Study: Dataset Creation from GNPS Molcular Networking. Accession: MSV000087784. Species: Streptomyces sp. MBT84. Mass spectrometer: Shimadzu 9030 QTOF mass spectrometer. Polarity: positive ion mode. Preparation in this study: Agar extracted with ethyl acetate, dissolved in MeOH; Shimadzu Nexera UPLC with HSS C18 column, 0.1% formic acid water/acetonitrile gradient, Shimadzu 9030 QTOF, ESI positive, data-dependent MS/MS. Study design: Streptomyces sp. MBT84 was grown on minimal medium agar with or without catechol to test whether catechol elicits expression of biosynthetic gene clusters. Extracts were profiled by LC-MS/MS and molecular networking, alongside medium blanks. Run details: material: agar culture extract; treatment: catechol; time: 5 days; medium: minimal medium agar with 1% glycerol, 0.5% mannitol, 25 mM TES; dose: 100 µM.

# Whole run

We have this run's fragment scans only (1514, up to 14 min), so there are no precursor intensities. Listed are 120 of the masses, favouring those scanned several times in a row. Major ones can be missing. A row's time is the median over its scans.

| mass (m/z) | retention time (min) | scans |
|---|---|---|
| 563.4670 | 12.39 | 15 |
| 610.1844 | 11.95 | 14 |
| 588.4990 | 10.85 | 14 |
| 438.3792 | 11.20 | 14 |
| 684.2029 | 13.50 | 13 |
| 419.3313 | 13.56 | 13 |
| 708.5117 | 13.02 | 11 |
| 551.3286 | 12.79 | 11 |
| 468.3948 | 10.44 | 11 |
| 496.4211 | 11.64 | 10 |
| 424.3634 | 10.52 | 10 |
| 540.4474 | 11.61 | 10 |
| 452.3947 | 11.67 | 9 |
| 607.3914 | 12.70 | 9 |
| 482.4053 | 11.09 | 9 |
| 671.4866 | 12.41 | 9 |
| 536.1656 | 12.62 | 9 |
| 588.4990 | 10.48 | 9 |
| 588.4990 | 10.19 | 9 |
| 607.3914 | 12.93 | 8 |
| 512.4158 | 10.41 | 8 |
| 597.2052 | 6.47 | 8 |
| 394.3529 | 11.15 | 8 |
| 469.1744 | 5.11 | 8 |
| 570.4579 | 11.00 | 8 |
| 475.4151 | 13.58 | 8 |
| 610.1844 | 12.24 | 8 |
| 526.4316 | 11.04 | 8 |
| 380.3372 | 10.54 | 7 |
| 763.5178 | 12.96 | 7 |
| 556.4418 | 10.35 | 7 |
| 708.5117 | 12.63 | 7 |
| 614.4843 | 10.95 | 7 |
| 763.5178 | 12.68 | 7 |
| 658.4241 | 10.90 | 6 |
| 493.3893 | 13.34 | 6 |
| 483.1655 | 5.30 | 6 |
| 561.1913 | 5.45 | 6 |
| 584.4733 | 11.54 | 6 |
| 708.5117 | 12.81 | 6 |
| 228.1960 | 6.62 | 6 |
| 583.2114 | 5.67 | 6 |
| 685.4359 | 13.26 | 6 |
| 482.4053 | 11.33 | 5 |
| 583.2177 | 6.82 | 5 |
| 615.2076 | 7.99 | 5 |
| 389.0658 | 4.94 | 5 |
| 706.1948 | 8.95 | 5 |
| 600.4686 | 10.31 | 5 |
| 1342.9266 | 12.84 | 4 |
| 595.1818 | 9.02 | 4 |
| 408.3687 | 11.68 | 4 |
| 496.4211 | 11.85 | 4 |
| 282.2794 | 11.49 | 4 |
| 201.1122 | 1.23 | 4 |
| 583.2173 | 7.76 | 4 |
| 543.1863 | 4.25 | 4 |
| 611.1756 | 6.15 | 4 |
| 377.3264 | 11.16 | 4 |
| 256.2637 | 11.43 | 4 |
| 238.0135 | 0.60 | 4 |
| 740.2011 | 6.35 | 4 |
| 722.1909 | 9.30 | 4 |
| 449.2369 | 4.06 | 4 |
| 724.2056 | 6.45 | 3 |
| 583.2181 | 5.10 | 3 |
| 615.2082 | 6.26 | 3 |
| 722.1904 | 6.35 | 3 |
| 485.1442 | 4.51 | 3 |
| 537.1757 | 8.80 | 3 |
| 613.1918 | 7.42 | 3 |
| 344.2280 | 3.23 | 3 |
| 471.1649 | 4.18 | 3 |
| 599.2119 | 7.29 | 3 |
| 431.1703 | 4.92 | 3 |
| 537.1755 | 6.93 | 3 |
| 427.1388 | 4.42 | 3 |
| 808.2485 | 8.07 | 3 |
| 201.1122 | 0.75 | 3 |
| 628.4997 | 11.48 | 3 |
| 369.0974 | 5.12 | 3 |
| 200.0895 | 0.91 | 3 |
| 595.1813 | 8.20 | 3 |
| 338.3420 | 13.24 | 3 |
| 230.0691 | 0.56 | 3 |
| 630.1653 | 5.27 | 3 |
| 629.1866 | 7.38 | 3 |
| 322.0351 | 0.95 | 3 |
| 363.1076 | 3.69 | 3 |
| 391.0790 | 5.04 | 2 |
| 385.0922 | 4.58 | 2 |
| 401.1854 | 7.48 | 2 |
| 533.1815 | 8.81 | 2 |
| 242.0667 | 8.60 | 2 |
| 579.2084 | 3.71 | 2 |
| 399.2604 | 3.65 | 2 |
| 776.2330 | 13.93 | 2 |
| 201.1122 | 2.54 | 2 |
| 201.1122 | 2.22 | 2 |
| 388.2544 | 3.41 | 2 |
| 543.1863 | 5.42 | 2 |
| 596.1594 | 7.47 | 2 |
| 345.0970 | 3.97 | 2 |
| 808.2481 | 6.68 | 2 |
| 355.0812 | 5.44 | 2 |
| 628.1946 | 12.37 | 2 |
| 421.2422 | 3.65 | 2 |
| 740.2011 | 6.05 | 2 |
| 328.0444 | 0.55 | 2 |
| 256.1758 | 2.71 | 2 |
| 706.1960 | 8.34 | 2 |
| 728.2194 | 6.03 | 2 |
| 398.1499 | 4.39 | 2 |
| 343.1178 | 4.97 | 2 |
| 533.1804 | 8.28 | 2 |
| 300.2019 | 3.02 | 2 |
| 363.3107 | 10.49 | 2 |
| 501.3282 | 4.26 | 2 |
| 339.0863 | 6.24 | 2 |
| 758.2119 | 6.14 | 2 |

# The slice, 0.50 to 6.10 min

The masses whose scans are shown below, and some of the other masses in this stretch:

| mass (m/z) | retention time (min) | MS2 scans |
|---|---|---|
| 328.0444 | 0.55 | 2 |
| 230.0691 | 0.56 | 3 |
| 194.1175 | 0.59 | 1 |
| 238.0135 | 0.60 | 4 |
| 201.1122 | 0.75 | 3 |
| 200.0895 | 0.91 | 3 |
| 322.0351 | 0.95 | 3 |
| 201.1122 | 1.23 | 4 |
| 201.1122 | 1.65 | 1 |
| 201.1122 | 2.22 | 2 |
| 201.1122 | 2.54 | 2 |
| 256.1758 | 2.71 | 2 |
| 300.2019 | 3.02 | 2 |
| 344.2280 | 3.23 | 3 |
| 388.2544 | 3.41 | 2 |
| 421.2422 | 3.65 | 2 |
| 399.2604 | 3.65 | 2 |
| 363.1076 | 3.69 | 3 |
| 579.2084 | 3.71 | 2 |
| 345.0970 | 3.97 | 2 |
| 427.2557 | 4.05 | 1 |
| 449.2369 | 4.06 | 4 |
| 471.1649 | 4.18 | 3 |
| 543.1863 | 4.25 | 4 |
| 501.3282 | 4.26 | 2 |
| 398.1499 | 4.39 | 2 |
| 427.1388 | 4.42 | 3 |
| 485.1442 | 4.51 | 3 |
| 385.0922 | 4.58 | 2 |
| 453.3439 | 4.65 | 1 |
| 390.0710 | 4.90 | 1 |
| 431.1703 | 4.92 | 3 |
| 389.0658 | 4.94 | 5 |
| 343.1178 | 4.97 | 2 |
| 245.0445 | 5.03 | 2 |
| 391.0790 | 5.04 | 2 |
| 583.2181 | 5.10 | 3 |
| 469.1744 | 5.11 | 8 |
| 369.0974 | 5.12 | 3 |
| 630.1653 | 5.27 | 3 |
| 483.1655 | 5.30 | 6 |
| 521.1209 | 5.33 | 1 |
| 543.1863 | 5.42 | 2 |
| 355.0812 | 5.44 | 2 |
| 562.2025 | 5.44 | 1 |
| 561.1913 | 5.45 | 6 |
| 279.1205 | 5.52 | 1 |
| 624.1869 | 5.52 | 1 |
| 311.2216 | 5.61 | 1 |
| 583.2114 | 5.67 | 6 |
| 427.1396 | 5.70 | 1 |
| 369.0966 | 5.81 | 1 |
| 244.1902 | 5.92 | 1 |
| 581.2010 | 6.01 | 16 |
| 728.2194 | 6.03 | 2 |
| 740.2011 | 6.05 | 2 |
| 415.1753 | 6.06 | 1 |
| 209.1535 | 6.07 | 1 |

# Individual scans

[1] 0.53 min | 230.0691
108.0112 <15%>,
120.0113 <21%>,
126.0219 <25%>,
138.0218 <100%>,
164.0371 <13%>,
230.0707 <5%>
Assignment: Putatively TES (C6H15NO6S, [M+H]+): O=S(=O)(O)CCNC(CO)(CO)CO.
Peak assignments: 230.0707 = C6H16NO6S+ (precursor); 164.0371 = C5H10NO3S+; 138.0218 = C3H8NO3S+ (loss of C3H8O3); 126.0219 = C2H8NO3S+; 120.0113 = C3H6NO2S+; 108.0112 = C2H6NO2S+

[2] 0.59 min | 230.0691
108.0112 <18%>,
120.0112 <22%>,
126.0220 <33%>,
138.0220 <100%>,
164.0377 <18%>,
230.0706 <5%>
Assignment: TES, C6H15NO6S, [M+H]+, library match (level 2). SMILES O=S(=O)(O)CCNC(CO)(CO)CO.
Peak assignments: 230.0706 = C6H16NO6S+ (precursor); 164.0377 = C5H10NO3S+; 138.0220 = C3H8NO3S+ (loss of C3H8O3); 126.0220 = C2H8NO3S+; 120.0112 = C3H6NO2S+; 108.0112 = C2H6NO2S+

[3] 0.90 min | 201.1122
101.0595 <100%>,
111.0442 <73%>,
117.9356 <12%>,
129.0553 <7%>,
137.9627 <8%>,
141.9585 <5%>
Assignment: Ion formula C10H17O4+; adduct and structure open. (p = 1.00).
Peak assignments: 129.0553 = C6H9O3+ (loss of C4H8O); 111.0442 = C6H7O2+ (loss of C4H10O2); 101.0595 = C5H9O2+

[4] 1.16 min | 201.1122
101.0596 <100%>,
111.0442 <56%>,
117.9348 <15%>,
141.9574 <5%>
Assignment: Ion formula C10H17O4+; adduct and structure open. (p = 0.99).
Peak assignments: 111.0442 = C6H7O2+ (loss of C4H10O2); 101.0596 = C5H9O2+

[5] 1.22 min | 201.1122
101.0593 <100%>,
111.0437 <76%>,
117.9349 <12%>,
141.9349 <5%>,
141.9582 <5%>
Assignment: Ion formula C10H17O4+; adduct and structure open. (p = 0.99).
Peak assignments: 111.0437 = C6H7O2+ (loss of C4H10O2); 101.0593 = C5H9O2+

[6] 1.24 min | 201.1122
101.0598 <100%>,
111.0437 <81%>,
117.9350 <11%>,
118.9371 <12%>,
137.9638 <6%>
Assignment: Ion formula C10H17O4+; adduct and structure open. (p = 0.99).
Peak assignments: 111.0437 = C6H7O2+ (loss of C4H10O2); 101.0598 = C5H9O2+

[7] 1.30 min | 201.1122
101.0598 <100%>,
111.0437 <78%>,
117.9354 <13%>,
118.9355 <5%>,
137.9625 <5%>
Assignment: Ion formula C10H17O4+; adduct and structure open. (p = 0.99).
Peak assignments: 111.0437 = C6H7O2+ (loss of C4H10O2); 101.0598 = C5H9O2+

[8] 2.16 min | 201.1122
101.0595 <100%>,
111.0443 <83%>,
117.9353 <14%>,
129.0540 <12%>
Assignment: Ion formula C10H17O4+; adduct and structure open. (p = 0.99).
Peak assignments: 129.0540 = C6H9O3+ (loss of C4H8O); 111.0443 = C6H7O2+ (loss of C4H10O2); 101.0595 = C5H9O2+

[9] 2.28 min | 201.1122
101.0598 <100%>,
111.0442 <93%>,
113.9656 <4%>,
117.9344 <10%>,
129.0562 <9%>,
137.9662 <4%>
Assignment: Ion formula C10H17O4+; adduct and structure open. (p = 1.00).
Peak assignments: 111.0442 = C6H7O2+ (loss of C4H10O2); 101.0598 = C5H9O2+

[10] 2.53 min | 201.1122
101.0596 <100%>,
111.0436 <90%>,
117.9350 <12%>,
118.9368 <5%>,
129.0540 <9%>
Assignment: Ion formula C10H17O4+; adduct and structure open. (p = 0.99).
Peak assignments: 129.0540 = C6H9O3+ (loss of C4H8O); 111.0436 = C6H7O2+ (loss of C4H10O2); 101.0596 = C5H9O2+

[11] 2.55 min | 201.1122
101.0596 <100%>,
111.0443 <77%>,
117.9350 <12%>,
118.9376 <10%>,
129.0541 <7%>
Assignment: Ion formula C10H17O4+; adduct and structure open. (p = 1.00).
Peak assignments: 129.0541 = C6H9O3+ (loss of C4H8O); 111.0443 = C6H7O2+ (loss of C4H10O2); 101.0596 = C5H9O2+

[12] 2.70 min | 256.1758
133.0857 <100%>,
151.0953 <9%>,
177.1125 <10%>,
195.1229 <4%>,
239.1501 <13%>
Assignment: Ion formula C10H26NO6+; adduct and structure open. (p = 0.93).
Peak assignments: 195.1229 = C8H19O5+ (loss of C2H7NO); 177.1125 = C8H17O4+; 133.0857 = C6H13O3+
Candidates for C10H22O6 [M+NH4]+, with the chance of each: pentaethylene glycol, OCCOCCOCCOCCOCCO 0.46; something else 0.54

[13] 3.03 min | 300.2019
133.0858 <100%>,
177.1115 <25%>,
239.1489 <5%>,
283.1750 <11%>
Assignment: C12H26O7, seen as [M+NH4]+; assigned to Hexaethylene glycol, OCCOCCOCCOCCOCCOCCO. (p = 0.99). Class: Organooxygen compounds.
Peak assignments: 283.1750 = C12H27O7+ (loss of NH3); 239.1489 = C10H23O6+ from *OCCOCCOCCOCCOCCO; 133.0858 = C6H13O3+ from *CCOCCOCCO
Candidates for C12H26O7 [M+NH4]+, with the chance of each: Hexaethylene glycol, OCCOCCOCCOCCOCCOCCO 0.99; something else 0.01

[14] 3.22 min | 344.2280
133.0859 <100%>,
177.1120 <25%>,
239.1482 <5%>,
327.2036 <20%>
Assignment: C14H30O8, seen as [M+NH4]+; assigned to heptaethylene glycol, OCCOCCOCCOCCOCCOCCOCCO. (p = 0.99). Class: Organooxygen compounds.
Peak assignments: 239.1482 = C10H23O6+ from *OCCOCCOCCOCCOCCO; 177.1120 = C8H17O4+ from *CCOCCOCCOCCO; 133.0859 = C6H13O3+ from *CCOCCOCCO
Candidates for C14H30O8 [M+NH4]+, with the chance of each: heptaethylene glycol, OCCOCCOCCOCCOCCOCCOCCO 0.99; something else 0.01

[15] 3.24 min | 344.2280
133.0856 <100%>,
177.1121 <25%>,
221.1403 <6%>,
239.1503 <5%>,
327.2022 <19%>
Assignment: C14H30O8, seen as [M+NH4]+; assigned to heptaethylene glycol, OCCOCCOCCOCCOCCOCCOCCO. (p = 0.99).
Peak assignments: 327.2022 = C14H31O8+ (loss of NH3); 177.1121 = C8H17O4+ from *CCOCCOCCOCCO; 133.0856 = C6H13O3+ from *CCOCCOCCO
Candidates for C14H30O8 [M+NH4]+, with the chance of each: heptaethylene glycol, OCCOCCOCCOCCOCCOCCOCCO 0.99; something else 0.01

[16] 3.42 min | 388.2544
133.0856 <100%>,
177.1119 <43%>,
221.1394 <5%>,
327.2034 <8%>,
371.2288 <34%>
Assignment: C16H34O9, seen as [M+NH4]+; assigned to Octaethylene glycol, OCCOCCOCCOCCOCCOCCOCCOCCO. (p = 0.92).
Peak assignments: 371.2288 = C16H35O9+ (loss of NH3); 177.1119 = C8H17O4+ from *CCOCCOCCOCCO; 133.0856 = C6H13O3+ from *CCOCCOCCO
Candidates for C16H34O9 [M+NH4]+, with the chance of each: Octaethylene glycol, OCCOCCOCCOCCOCCOCCOCCOCCO 0.92; something else 0.08

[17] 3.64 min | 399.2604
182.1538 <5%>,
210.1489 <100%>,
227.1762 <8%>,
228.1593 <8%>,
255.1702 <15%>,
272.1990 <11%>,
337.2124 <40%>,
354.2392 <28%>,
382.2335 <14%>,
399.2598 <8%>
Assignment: C19H35N4O5+; most likely C19H34N4O5 as [M+H]+. No structure assigned. (p = 0.88). Class: Carboxylic acids and derivatives.
Peak assignments: 399.2598 = C19H35N4O5+ (precursor); 382.2335 = C19H32N3O5+ (loss of NH3); 354.2392 = C18H32N3O4+ (loss of CH3NO); 337.2124 = C18H29N2O4+ (loss of CH6N2O); 255.1702 = C13H23N2O3+; 228.1593 = C12H22NO3+; 227.1762 = C12H23N2O2+; 210.1489 = C12H20NO2+; 182.1538 = C11H20NO+

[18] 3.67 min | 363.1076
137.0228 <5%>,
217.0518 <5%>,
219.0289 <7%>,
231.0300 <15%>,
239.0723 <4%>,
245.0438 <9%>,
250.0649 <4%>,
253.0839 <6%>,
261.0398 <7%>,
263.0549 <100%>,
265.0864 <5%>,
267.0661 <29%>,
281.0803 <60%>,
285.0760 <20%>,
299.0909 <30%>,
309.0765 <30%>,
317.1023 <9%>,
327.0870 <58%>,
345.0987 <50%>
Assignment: C18H19O8+; most likely C18H18O8 as [M+H]+. No structure assigned. (p = 0.94).
Peak assignments: 327.0870 = C18H15O6+ (loss of 2 H2O); 317.1023 = C17H17O6+ (loss of CH2O2); 309.0765 = C18H13O5+ (loss of 3 H2O); 299.0909 = C17H15O5+ (loss of CH2O2 + H2O); 285.0760 = C16H13O5+ (loss of C2H6O3); 281.0803 = C17H13O4+; 267.0661 = C16H11O4+; 265.0864 = C17H13O3+; 263.0549 = C13H11O6+; 261.0398 = C13H9O6+; 245.0438 = C13H9O5+; 219.0289 = C11H7O5+; 137.0228 = C7H5O3+

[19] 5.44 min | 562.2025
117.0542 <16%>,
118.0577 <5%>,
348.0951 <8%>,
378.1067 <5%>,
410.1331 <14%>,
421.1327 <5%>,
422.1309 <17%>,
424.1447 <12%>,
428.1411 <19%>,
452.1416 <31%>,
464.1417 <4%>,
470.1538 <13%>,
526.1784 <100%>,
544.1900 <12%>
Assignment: Formula only (level 4): C25H26F3N7O5, [M+H]+.
Peak assignments: 544.1900 = C25H25F3N7O4+ (loss of H2O); 526.1784 = C25H23F3N7O3+ (loss of 2 H2O); 464.1417 = C22H21F3N3O5+ (loss of C3H6N4); 421.1327 = C19H19F2N4O5+; 117.0542 = C5H9O3+

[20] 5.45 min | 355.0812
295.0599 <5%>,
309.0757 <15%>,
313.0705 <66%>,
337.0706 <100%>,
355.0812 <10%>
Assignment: Ion formula C19H15O7+; adduct and structure open. (p = 1.00).
Peak assignments: 355.0812 = C19H15O7+ (precursor); 337.0706 = C19H13O6+ (loss of H2O); 313.0705 = C17H13O6+ (loss of C2H2O); 309.0757 = C18H13O5+ (loss of CH2O2); 295.0599 = C17H11O5+ (loss of C2H4O2)

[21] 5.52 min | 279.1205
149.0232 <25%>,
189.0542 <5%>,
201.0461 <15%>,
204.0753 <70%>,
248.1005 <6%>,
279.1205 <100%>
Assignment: C13H20NaO5+; most likely C13H20O5 as [M+Na]+. No structure assigned. (p = 0.98).
Peak assignments: 279.1205 = C13H20NaO5+ (precursor); 204.0753 = C10H13NaO3+•; 149.0232 = C8H5O3+
Candidates for C13H20O5 [M+Na]+, with the chance of each: 2-[4-(3-Hydroxypropyl)-2-methoxyphenoxy]-1,3-propanediol, COc1cc(CCCO)ccc1OC(CO)CO 0.29; something else 0.71

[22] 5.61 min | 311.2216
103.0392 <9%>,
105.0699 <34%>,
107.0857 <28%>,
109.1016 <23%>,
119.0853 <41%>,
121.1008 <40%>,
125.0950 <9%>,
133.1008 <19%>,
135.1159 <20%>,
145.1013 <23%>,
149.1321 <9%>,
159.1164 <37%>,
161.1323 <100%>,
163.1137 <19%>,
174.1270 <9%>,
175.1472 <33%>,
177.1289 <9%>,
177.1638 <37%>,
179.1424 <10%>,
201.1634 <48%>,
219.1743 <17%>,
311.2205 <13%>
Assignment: Ion formula C18H31O4+; adduct and structure open. (p = 0.99).
Peak assignments: 311.2205 = C18H31O4+ (precursor); 219.1743 = C15H23O+ (loss of C3H8O3); 201.1634 = C15H21+; 179.1424 = C12H19O+; 177.1638 = C13H21+; 175.1472 = C13H19+; 161.1323 = C12H17+; 159.1164 = C12H15+; 149.1321 = C11H17+; 145.1013 = C11H13+; 135.1159 = C10H15+; 133.1008 = C10H13+; 125.0950 = C8H13O+; 121.1008 = C9H13+; 119.0853 = C9H11+; 109.1016 = C8H13+; 107.0857 = C8H11+; 105.0699 = C8H9+; 103.0392 = C4H7O3+

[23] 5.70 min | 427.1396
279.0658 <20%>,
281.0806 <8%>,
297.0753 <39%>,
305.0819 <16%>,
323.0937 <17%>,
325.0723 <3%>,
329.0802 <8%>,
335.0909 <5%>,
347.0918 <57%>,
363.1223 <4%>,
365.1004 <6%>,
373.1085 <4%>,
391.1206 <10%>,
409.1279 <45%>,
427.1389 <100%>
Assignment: Ion formula C23H23O8+; adduct and structure open. (p = 0.99).
Peak assignments: 427.1389 = C23H23O8+ (precursor); 409.1279 = C23H21O7+ (loss of H2O); 365.1004 = C21H17O6+ (loss of C2H6O2); 363.1223 = C22H19O5+ (loss of CH2O2 + H2O); 347.0918 = C21H15O5+; 335.0909 = C20H15O5+ (loss of C3H8O3); 329.0802 = C21H13O4+; 305.0819 = C19H13O4+; 297.0753 = C17H13O5+; 281.0806 = C17H13O4+; 279.0658 = C17H11O4+

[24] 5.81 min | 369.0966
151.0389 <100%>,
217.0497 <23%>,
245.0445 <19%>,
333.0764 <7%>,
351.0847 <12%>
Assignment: Ion formula C20H17O7+; adduct and structure open. (p = 1.00).
Peak assignments: 351.0847 = C20H15O6+ (loss of H2O); 333.0764 = C20H13O5+ (loss of 2 H2O); 245.0445 = C13H9O5+; 217.0497 = C12H9O4+; 151.0389 = C8H7O3+

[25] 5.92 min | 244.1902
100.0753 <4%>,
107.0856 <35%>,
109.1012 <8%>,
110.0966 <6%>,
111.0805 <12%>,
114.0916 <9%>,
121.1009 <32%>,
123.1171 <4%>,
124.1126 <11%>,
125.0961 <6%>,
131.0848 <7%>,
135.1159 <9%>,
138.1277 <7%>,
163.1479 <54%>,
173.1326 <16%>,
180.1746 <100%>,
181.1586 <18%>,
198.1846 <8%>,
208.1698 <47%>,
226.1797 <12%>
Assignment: C13H26NO3+; most likely C13H25NO3 as [M+H]+. No structure assigned. (p = 1.00).
Peak assignments: 226.1797 = C13H24NO2+ (loss of H2O); 208.1698 = C13H22NO+ (loss of 2 H2O); 198.1846 = C12H24NO+ (loss of CH2O2); 181.1586 = C12H21O+ (loss of CH5NO2); 180.1746 = C12H22N+ (loss of CH2O2 + H2O); 173.1326 = C13H17+; 163.1479 = C12H19+; 138.1277 = C9H16N+; 135.1159 = C10H15+; 131.0848 = C10H11+; 125.0961 = C8H13O+; 124.1126 = C8H14N+; 123.1171 = C9H15+; 121.1009 = C9H13+; 114.0916 = C6H12NO+; 111.0805 = C7H11O+; 110.0966 = C7H12N+; 109.1012 = C8H13+; 107.0856 = C8H11+; 100.0753 = C5H10NO+
Candidates for C13H25NO3 [M+H]+, with the chance of each: 13-amino-13-oxotridecanoic acid, NC(=O)CCCCCCCCCCCC(=O)O (in silico) 0.18; 12-(methylamino)-12-oxododecanoic acid, CNC(=O)CCCCCCCCCCC(=O)O 0.03; something else 0.79

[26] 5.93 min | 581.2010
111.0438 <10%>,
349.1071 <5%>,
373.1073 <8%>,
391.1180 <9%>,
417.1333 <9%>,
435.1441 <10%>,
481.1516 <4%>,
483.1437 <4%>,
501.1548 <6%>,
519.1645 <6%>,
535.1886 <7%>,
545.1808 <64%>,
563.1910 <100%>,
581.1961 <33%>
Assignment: Tentative composition C31H33O11+. (p = 0.61).
Peak assignments: 581.1961 = C31H33O11+ (precursor); 563.1910 = C31H31O10+ (loss of H2O); 545.1808 = C31H29O9+ (loss of 2 H2O); 519.1645 = C29H27O9+ (loss of C2H6O2); 501.1548 = C29H25O8+; 483.1437 = C29H23O7+; 435.1441 = C25H23O7+; 417.1333 = C25H21O6+; 391.1180 = C23H19O6+; 373.1073 = C23H17O5+; 349.1071 = C21H17O5+; 111.0438 = C6H7O2+

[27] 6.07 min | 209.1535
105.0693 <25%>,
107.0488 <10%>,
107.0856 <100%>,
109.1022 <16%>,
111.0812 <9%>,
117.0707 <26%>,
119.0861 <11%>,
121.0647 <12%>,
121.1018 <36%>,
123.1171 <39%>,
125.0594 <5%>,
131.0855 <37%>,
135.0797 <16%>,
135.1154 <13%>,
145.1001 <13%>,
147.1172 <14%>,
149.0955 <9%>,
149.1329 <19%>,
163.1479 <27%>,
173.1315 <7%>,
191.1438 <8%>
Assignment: Ion formula C13H21O2+; adduct and structure open. (p = 1.00).
Peak assignments: 191.1438 = C13H19O+ (loss of H2O); 173.1315 = C13H17+ (loss of 2 H2O); 163.1479 = C12H19+ (loss of CH2O2); 149.1329 = C11H17+ (loss of C2H4O2); 149.0955 = C10H13O+ (loss of C3H8O); 147.1172 = C11H15+ (loss of C2H6O2); 145.1001 = C11H13+; 135.0797 = C9H11O+ (loss of C4H10O); 131.0855 = C10H11+; 125.0594 = C7H9O2+ (loss of C6H12); 123.1171 = C9H15+ (loss of C4H6O2); 121.1018 = C9H13+ (loss of C4H8O2); 121.0647 = C8H9O+ (loss of C5H12O); 119.0861 = C9H11+ (loss of C4H10O2); 111.0812 = C7H11O+ (loss of C6H10O); 107.0856 = C8H11+; 107.0488 = C7H7O+; 105.0693 = C8H9+
Candidates, with the chance of each: 2-[(E)-non-1-enyl]-2H-furan-5-one, CCCCCCCC=CC1C=CC(=O)O1 as [M+H]+ 0.06; CC(=O)C=CC12OC1(C)CCCC2(C)C as [M+H]+ 0.04; 2-(7-hydroxy-6-methyloctyl)-2H-furan-5-one, CC(O)C(C)CCCCCC1C=CC(=O)O1 as [M+H-H2O]+ 0.03; 2-(6-hydroxy-6-methyloctyl)-2H-furan-5-one, CCC(C)(O)CCCCCC1C=CC(=O)O1 as [M+H-H2O]+ 0.03; something else 0.84

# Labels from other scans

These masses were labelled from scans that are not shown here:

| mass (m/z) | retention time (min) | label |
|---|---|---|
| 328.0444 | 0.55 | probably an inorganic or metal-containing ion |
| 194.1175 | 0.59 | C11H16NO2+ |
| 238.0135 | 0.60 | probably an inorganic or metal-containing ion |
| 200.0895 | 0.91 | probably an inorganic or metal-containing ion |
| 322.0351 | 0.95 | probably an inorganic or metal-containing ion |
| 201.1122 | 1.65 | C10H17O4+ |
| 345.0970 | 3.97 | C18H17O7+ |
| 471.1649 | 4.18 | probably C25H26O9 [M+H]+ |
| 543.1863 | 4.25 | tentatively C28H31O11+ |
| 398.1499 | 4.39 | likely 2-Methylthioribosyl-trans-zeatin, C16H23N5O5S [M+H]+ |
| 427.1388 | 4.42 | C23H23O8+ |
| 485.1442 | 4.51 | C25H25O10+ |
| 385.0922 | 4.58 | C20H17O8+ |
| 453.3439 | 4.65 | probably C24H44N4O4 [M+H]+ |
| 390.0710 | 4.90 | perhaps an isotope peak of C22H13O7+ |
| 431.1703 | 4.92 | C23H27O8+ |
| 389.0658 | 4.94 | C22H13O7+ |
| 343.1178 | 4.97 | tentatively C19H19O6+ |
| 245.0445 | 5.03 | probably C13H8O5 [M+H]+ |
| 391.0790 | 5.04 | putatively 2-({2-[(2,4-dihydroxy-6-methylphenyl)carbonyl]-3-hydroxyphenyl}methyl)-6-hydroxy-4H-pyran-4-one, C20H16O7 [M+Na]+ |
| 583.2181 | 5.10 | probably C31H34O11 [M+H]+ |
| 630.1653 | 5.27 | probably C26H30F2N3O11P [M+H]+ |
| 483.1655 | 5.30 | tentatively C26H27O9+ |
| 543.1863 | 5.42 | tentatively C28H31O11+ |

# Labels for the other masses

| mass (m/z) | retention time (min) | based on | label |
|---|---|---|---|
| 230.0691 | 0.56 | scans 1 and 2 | putatively TES, C6H15NO6S [M+H]+, usually a lab contaminant |
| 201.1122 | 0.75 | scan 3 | C10H17O4+ |
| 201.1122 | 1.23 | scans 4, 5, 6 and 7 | C10H17O4+ |
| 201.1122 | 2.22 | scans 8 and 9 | C10H17O4+ |
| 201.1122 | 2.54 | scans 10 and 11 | C10H17O4+ |
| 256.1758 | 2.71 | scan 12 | C10H26NO6+, in a PEG-type series, so probably a contaminant |
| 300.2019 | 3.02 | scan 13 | Hexaethylene glycol, C12H26O7 [M+NH4]+, usually a lab contaminant |
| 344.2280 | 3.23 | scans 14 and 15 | heptaethylene glycol, C14H30O8 [M+NH4]+, usually a lab contaminant |
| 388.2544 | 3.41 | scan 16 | Octaethylene glycol, C16H34O9 [M+NH4]+, usually a lab contaminant |
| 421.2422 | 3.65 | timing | probably [M+Na]+ of the molecule that gives 399.2604 (C19H34N4O5) |
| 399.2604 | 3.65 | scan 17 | probably C19H34N4O5 [M+H]+ |
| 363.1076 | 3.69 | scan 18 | probably C18H18O8 [M+H]+ |
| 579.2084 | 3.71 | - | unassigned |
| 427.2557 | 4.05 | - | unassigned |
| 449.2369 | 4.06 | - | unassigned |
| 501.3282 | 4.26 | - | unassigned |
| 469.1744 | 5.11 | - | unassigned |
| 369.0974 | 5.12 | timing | probably [M+H]+ of the molecule that gives 391.0790 (C20H16O7) |
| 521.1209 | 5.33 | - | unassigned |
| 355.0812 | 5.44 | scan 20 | C19H15O7+ |
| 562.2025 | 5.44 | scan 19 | probably C25H26F3N7O5 [M+H]+ |
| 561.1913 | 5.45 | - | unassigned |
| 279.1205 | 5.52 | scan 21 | probably C13H20O5 [M+Na]+ |
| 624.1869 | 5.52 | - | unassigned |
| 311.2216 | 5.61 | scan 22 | C18H31O4+ |
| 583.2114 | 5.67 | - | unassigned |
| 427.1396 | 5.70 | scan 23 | C23H23O8+ |
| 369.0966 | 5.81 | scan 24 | C20H17O7+ |
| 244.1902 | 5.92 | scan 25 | probably C13H25NO3 [M+H]+ |
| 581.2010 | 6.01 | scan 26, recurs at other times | tentatively C31H33O11+ (perhaps background, or a peak's tail) |
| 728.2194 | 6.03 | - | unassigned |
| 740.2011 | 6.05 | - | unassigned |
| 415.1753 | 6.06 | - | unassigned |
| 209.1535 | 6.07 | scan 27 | C13H21O2+ |

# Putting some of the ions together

- At 3.65 min, 2 masses probably come from one molecule, C19H34N4O5: 399.2604 [M+H]+ and 421.2422 [M+Na]+.
- At 5.04 min, 2 masses probably come from one molecule, putatively 2-({2-[(2,4-dihydroxy-6-methylphenyl)carbonyl]-3-hydroxyphenyl}methyl)-6-hydroxy-4H-pyran-4-one (C20H16O7): 391.0790 [M+Na]+ and 369.0974 [M+H]+.